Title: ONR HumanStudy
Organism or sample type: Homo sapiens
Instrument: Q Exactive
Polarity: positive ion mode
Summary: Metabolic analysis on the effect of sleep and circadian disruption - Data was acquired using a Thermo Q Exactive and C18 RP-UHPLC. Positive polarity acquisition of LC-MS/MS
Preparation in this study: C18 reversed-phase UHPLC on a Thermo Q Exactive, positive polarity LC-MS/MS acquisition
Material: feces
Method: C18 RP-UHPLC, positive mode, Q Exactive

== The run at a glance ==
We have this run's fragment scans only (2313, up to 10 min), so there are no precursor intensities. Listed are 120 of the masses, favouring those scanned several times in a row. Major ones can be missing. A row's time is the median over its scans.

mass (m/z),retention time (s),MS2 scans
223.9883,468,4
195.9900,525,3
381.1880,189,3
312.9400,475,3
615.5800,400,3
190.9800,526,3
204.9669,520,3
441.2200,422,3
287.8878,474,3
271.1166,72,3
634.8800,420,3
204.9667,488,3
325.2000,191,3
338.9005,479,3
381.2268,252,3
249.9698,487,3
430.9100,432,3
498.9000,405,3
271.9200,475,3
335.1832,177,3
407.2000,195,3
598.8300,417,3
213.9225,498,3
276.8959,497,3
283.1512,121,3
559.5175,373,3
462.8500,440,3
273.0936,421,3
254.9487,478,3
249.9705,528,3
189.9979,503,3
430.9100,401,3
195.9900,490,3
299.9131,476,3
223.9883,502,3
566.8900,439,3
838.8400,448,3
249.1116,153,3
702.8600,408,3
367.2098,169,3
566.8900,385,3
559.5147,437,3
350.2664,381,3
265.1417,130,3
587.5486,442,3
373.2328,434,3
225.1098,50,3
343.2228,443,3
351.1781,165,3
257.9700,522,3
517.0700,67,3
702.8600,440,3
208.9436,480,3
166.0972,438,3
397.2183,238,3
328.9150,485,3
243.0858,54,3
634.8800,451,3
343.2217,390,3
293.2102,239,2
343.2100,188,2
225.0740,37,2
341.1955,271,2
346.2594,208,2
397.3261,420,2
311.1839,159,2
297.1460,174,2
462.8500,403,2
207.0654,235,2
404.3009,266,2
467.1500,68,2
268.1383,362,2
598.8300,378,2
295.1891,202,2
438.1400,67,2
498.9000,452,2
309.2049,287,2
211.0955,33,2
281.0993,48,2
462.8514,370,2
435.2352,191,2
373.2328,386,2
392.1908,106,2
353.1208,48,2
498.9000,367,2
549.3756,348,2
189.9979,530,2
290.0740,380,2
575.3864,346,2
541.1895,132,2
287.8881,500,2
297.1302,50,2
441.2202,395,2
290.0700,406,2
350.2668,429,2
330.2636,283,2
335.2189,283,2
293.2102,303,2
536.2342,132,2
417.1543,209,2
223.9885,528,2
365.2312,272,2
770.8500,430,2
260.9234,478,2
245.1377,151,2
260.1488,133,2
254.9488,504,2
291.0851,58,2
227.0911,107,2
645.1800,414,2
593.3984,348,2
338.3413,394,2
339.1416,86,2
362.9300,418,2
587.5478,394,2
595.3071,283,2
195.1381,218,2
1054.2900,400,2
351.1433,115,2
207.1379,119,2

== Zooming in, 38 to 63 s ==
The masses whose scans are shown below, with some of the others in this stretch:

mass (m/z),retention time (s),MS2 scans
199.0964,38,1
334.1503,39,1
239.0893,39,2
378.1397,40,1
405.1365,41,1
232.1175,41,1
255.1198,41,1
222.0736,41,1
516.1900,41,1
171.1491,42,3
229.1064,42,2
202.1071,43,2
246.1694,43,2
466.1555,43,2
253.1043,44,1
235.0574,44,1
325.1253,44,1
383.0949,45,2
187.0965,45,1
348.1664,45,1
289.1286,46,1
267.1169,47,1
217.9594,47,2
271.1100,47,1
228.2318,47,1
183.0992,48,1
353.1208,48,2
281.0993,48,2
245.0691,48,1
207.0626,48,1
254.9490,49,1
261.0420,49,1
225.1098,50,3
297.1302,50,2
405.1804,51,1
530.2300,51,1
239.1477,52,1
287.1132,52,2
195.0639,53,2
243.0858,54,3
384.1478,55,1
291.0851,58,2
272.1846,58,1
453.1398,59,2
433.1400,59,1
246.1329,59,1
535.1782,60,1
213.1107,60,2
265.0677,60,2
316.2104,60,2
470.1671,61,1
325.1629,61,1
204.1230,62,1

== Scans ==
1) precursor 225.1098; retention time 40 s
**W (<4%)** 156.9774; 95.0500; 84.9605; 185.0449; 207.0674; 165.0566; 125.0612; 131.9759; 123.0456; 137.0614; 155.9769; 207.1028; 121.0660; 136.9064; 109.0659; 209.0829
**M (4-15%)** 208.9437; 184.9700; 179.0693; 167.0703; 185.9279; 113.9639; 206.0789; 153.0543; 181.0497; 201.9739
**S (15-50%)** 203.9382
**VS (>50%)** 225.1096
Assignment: Ion C10H18NaO4+, likely [M+Na]+ of C10H18O4; structure open.

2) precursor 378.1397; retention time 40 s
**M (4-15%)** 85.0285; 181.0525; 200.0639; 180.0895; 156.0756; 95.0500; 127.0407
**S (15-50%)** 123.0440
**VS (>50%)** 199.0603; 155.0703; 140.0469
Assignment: [M+NH4]+ of C15H20O10: Glucosyringic acid, COc1cc(C(=O)O)cc(OC)c1OC1OC(CO)C(O)C(O)C1O, or an isomer much like it. Estimated probability 0.94. Likely class: Tannins.
Peaks: 199.0603 C9H11O5+; 155.0703 C8H11O3+; 123.0440 C7H7O2+; 95.0500 C6H7O+; 85.0285 C4H5O2+
Candidates for C15H20O10 [M+NH4]+, with the chance of each: Glucosyringic acid, COc1cc(C(=O)O)cc(OC)c1OC1OC(CO)C(O)C(O)C1O (40%); Benzoic acid + 1O, 2MeO, O-Hex, COc1cc(C(=O)OC2OC(CO)C(O)C(O)C2O)cc(OC)c1O (12%); none of these (48%)

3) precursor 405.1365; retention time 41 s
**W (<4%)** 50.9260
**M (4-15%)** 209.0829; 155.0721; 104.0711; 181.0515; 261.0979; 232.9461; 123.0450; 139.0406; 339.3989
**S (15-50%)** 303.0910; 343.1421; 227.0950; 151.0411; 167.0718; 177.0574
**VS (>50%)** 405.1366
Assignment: Composition C15H26NaO11+; not identified further. Another ion of the same compound would help confirm this.

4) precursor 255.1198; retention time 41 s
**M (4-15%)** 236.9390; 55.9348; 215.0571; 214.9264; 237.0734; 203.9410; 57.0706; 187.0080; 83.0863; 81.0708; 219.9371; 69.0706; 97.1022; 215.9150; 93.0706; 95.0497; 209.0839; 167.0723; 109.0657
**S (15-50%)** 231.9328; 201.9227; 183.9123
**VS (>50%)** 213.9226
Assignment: By mass alone: 97.1022 C7H13+, 83.0863 C6H11+, 81.0708 C6H9+, 69.0706 C5H9+, 57.0706 C4H9+.

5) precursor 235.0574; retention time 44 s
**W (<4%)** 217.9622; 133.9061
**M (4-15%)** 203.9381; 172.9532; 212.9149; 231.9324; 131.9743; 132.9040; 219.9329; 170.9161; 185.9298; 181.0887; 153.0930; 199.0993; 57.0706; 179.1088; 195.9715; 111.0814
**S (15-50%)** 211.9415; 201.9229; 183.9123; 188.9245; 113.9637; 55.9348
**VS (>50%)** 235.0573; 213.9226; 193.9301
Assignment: Likely inorganic or metal-containing ion. A better scan would help confirm this. Estimated probability 0.78.

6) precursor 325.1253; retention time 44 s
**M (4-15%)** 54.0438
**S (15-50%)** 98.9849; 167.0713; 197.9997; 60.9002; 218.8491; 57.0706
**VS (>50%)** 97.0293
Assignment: By mass alone: 97.0293 C5H5O2+, 57.0706 C4H9+. Formula candidates: C14H22NaO7+, score 0.11.

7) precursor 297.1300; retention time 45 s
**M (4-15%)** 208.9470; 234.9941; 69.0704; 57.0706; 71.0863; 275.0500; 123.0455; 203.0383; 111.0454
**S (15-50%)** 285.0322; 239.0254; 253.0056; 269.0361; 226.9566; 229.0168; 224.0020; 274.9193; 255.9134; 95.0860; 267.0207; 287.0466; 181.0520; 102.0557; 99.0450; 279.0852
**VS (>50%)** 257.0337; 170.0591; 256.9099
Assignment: By mass alone: 102.0557 C4H8NO2+, 99.0450 C5H7O2+, 95.0860 C7H11+, 71.0863 C5H11+, 69.0704 C5H9+, 57.0706 C4H9+.

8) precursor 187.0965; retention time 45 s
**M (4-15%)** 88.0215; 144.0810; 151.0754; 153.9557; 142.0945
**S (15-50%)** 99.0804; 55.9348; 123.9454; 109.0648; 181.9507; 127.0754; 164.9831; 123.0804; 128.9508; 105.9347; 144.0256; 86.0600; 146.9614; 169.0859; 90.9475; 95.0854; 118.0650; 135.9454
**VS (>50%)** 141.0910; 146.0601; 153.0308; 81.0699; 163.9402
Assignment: Composition C9H15O4+; not identified further. May be an in-source fragment. Some main peaks are unassigned, so the spectrum may be mixed.

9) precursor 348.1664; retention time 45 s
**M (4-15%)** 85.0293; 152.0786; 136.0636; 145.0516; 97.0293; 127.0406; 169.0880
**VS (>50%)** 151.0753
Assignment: [M+NH4]+ of C15H22O8; a weak lead is COc1cc(CCO)ccc1OC1OC(CO)C(O)C(O)C1O or something close to it. A better scan would help confirm this. Estimated probability 0.64.
Peaks: 151.0753 C9H11O2+; 97.0293 C5H5O2+; 85.0293 C4H5O2+
Candidates for C15H22O8 [M+NH4]+, with the chance of each: COc1cc(CCO)ccc1OC1OC(CO)C(O)C(O)C1O (9%); COc1cc(CCOC2OC(CO)C(O)C(O)C2O)ccc1O (6%); none of these (85%)

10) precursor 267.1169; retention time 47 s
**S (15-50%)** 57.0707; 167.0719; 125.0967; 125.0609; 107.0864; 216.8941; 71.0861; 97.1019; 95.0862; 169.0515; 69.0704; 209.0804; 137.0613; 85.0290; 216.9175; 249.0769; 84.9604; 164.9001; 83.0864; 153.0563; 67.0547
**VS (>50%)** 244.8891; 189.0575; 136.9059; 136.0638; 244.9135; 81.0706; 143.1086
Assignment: By mass alone: 125.0609 C7H9O2+, 107.0864 C8H11+, 97.1019 C7H13+, 95.0862 C7H11+, 85.0290 C4H5O2+, 83.0864 C6H11+, 81.0706 C6H9+, 71.0861 C5H11+, 69.0704 C5H9+, 67.0547 C5H7+, 57.0707 C4H9+.

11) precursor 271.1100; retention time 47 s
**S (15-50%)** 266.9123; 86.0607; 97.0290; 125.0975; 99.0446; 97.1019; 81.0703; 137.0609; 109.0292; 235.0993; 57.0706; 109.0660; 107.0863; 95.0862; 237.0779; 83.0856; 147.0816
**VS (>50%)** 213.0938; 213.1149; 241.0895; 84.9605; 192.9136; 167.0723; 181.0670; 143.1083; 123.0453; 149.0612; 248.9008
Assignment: By mass alone: 137.0609 C8H9O2+, 123.0453 C7H7O2+, 109.0660 C7H9O+, 109.0292 C6H5O2+, 107.0863 C8H11+, 97.1019 C7H13+, 95.0862 C7H11+, 86.0607 C4H8NO+, 83.0856 C6H11+, 81.0703 C6H9+, 57.0706 C4H9+.

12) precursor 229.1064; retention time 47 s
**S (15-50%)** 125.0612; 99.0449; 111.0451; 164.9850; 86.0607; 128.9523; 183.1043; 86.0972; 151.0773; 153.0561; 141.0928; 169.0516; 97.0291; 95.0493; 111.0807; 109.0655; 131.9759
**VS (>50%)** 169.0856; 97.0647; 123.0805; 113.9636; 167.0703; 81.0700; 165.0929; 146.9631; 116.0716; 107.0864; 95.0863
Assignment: Neutral losses: C2H4O2 to 169.0856, C5H8O4 to 97.0647. By mass alone: 111.0451 C6H7O2+, 109.0655 C7H9O+, 107.0864 C8H11+, 99.0449 C5H7O2+, 97.0291 C5H5O2+, 95.0863 C7H11+, 86.0972 C5H12N+, 86.0607 C4H8NO+, 81.0700 C6H9+.

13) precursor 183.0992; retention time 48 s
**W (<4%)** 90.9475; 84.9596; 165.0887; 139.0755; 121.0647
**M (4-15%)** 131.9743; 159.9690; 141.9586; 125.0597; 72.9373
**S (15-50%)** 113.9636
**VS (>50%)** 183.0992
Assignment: Ion formula probably C6H11N6O+. A better scan would help confirm this.

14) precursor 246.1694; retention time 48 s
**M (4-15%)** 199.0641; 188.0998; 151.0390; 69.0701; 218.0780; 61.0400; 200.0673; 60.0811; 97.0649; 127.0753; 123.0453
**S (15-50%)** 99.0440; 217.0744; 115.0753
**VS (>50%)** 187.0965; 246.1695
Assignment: Ion C12H24NO4+, likely [M]+ of C12H24NO4; structure open. Estimated probability 0.76.
Peaks: 246.1695 precursor; 187.0965 C9H15O4+ (loss of C3H9N); 127.0753 C7H11O2+; 123.0453 C7H7O2+; 115.0753 C6H11O2+; 99.0440 C5H7O2+; 97.0649 C6H9O+; 69.0701 C5H9+; 60.0811 C3H10N+
Candidates for C12H24NO4 [M]+, with the chance of each: 2-(6-carboxyhexanoyloxy)ethyl-trimethylazanium, C[N+](C)(C)CCOC(=O)CCCCCC(=O)O (in silico) (12%); none of these (88%)

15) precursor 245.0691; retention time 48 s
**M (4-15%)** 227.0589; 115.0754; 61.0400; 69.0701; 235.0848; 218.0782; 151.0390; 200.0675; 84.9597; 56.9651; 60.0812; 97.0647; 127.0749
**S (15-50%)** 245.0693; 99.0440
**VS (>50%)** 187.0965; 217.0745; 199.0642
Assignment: Neutral losses: H2O to 227.0589, CO to 217.0745, CH2O2 to 199.0642. Formula candidates: C8H13N4O3S+, score 0.64. Top candidate: [M+H]+ of C8H12N4O3S. If C8H13N4O3S+: fragment formulas: 227.0589 C8H11N4O2S+, 217.0745 C7H13N4O2S+, 199.0642 C7H11N4OS+, 115.0754 C6H11O2+, 99.0440 C5H7O2+, 97.0647 C6H9O+, 69.0701 C5H9+, 60.0812 C3H10N+.

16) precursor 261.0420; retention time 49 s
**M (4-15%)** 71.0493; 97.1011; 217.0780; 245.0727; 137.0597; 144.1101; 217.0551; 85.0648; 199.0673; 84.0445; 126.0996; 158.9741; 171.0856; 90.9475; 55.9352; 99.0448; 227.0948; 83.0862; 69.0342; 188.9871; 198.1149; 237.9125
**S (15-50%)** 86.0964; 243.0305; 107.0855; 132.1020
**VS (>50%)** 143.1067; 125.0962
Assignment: Neutral losses: H2O to 243.0305. By mass alone: 107.0855 C8H11+.

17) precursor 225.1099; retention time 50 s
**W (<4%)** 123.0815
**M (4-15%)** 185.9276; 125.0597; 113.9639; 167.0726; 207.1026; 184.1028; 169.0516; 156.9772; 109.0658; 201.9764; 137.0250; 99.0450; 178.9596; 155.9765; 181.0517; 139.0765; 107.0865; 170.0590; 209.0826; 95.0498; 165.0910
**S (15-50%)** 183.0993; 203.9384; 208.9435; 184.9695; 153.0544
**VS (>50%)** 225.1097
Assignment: Ion C10H18NaO4+, likely [M+Na]+ of C10H18O4; structure open.

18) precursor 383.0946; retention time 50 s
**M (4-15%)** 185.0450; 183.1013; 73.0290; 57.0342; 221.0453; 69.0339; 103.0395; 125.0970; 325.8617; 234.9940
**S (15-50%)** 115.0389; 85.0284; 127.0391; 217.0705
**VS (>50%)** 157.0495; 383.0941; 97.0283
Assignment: Elutes with scan 2, and together they fit one molecule, C15H20O10, as [M+NH4]+ there and [M+Na]+ here. That would make the ion C15H20NaO10+.
Peaks: 383.0941 precursor; 221.0453 C11H9O5+; 217.0705 C9H13O6+; 185.0450 C8H9O5+; 183.1013 C10H15O3+; 157.0495 C7H9O4+; 127.0391 C6H7O3+; 115.0389 C5H7O3+; 103.0395 C4H7O3+; 97.0283 C5H5O2+; 85.0284 C4H5O2+; 73.0290 C3H5O2+; 69.0339 C4H5O+; 57.0342 C3H5O+

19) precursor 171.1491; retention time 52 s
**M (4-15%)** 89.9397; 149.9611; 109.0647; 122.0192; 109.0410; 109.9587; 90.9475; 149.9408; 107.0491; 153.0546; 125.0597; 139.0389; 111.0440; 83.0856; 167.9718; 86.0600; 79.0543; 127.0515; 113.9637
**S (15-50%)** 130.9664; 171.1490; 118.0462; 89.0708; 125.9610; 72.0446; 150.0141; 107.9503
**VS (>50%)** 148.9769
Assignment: Ion formula probably C9H19N2O+. A better scan would help confirm this. Some main peaks are unassigned, so the spectrum may be mixed.

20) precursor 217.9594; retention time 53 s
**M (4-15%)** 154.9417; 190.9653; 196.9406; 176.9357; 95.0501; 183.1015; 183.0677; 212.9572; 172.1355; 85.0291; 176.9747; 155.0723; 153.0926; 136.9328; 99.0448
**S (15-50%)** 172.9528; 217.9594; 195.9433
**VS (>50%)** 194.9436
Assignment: Likely inorganic or metal-containing ion. Estimated probability 0.80.

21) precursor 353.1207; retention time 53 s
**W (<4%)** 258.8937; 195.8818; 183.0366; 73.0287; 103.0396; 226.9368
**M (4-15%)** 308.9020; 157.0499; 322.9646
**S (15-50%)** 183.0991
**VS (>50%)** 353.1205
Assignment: Appears at about the same time as scan 9, and the two masses fit one molecule, C15H22O8, as [M+NH4]+ there and [M+Na]+ here. Likely COc1cc(CCO)ccc1OC1OC(CO)C(O)C(O)C1O or a close isomer (C15H22O8, [M+Na]+). Estimated probability 0.74. Likely class: Organooxygen compounds. Another ion of the same compound would help confirm this.
Peaks: 353.1205 precursor; 183.0991 C8H16NaO3+; 157.0499 C7H9O4+; 103.0396 C4H7O3+; 73.0287 C3H5O2+

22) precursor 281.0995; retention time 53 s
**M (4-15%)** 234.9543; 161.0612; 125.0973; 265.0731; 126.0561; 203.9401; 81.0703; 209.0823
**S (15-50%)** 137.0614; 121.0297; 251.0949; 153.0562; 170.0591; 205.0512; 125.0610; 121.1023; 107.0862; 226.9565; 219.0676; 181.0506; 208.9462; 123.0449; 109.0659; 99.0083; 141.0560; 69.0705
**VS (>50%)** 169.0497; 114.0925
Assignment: By mass alone: 125.0610 C7H9O2+, 123.0449 C7H7O2+, 121.1023 C9H13+, 109.0659 C7H9O+, 107.0862 C8H11+, 99.0083 C4H3O3+, 81.0703 C6H9+, 69.0705 C5H9+.

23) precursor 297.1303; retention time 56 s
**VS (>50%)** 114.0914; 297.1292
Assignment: Ion C11H17N6O4+, likely [M+H]+ of C11H16N6O4; structure open. A better scan would help confirm this. Estimated probability 0.76.
Peaks: 297.1292 precursor; 114.0914 C6H12NO+
Candidates, with the chance of each: CNOCC1OC(n2cnc3c(N)ncnc32)C(O)C1O as [M+H]+ (7%); decoyinine, C=C1OC(CO)(n2cnc3c(N)ncnc32)C(O)C1O as [M+NH4]+ (4%); none of these (89%)

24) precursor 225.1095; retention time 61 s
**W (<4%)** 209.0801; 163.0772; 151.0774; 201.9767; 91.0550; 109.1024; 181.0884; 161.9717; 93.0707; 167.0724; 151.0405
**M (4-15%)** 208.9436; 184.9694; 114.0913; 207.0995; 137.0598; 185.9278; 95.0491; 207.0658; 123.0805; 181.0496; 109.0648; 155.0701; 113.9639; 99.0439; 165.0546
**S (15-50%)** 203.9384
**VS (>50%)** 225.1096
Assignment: Ion formula probably C10H18NaO4+. A better scan would help confirm this.

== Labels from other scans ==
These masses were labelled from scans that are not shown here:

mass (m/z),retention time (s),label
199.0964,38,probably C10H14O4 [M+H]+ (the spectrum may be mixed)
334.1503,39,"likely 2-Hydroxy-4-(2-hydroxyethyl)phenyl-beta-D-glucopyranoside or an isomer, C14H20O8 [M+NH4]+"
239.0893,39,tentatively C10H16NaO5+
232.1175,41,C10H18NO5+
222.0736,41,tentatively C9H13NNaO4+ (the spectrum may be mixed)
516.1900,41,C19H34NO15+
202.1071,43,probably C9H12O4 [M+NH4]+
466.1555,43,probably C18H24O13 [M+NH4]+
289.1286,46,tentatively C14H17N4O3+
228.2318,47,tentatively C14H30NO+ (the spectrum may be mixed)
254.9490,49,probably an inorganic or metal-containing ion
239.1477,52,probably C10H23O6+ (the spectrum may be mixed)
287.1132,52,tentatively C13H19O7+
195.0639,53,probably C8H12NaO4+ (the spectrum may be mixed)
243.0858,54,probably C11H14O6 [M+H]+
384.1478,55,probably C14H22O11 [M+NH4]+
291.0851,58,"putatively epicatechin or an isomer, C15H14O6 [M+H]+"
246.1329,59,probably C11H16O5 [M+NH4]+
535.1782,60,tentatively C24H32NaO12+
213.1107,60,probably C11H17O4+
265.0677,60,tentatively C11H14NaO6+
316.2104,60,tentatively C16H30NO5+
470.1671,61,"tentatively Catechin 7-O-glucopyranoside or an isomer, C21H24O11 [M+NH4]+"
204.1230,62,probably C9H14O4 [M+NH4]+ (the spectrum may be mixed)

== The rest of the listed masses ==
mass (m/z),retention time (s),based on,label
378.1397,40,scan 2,"Glucosyringic acid or an isomer, C15H20O10 [M+NH4]+"
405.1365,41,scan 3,probably C15H26NaO11+
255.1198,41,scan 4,unknown
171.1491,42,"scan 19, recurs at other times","tentatively C9H19N2O+ (the spectrum may be mixed) (perhaps background, or a peak's tail)"
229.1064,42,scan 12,unknown
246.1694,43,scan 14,probably C12H24NO4 [M]+
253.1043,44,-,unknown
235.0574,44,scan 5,probably an inorganic or metal-containing ion
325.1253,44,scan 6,unknown
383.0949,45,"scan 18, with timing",probably [M+Na]+ of the molecule that gives 378.1397 (Glucosyringic acid or an isomer)
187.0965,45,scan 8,probably C9H15O4+ (the spectrum may be mixed)
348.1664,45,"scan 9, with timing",probably [M+NH4]+ of the molecule that gives 353.1208 (likely COc1cc(CCO)ccc1OC1OC(CO)C(O)C(O)C1O or an isomer)
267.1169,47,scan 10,unknown
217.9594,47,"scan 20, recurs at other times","probably an inorganic or metal-containing ion (perhaps background, or a peak's tail)"
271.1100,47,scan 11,unknown
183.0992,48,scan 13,tentatively C6H11N6O+
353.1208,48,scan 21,"likely COc1cc(CCO)ccc1OC1OC(CO)C(O)C(O)C1O or an isomer, C15H22O8 [M+Na]+"
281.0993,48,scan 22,unknown
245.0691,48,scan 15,unknown
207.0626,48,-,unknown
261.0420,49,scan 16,unknown
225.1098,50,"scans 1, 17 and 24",probably C10H18O4 [M+Na]+
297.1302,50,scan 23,probably C11H16N6O4 [M+H]+
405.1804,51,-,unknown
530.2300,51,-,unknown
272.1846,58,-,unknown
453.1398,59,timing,probably [M+H]+ of the molecule that gives 470.1671 (tentatively Catechin 7-O-glucopyranoside or an isomer)
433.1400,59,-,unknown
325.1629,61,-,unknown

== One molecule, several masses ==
- At 40 s, 2 masses probably come from one molecule, Glucosyringic acid or an isomer (C15H20O10): 378.1397 [M+NH4]+ and 383.0949 [M+Na]+.
- At 48 s, 2 masses probably come from one molecule, likely COc1cc(CCO)ccc1OC1OC(CO)C(O)C(O)C1O or an isomer (C15H22O8): 353.1208 [M+Na]+ and 348.1664 [M+NH4]+.
- At 61 s, 2 masses probably come from one molecule, tentatively Catechin 7-O-glucopyranoside or an isomer (C21H24O11): 470.1671 [M+NH4]+ and 453.1398 [M+H]+.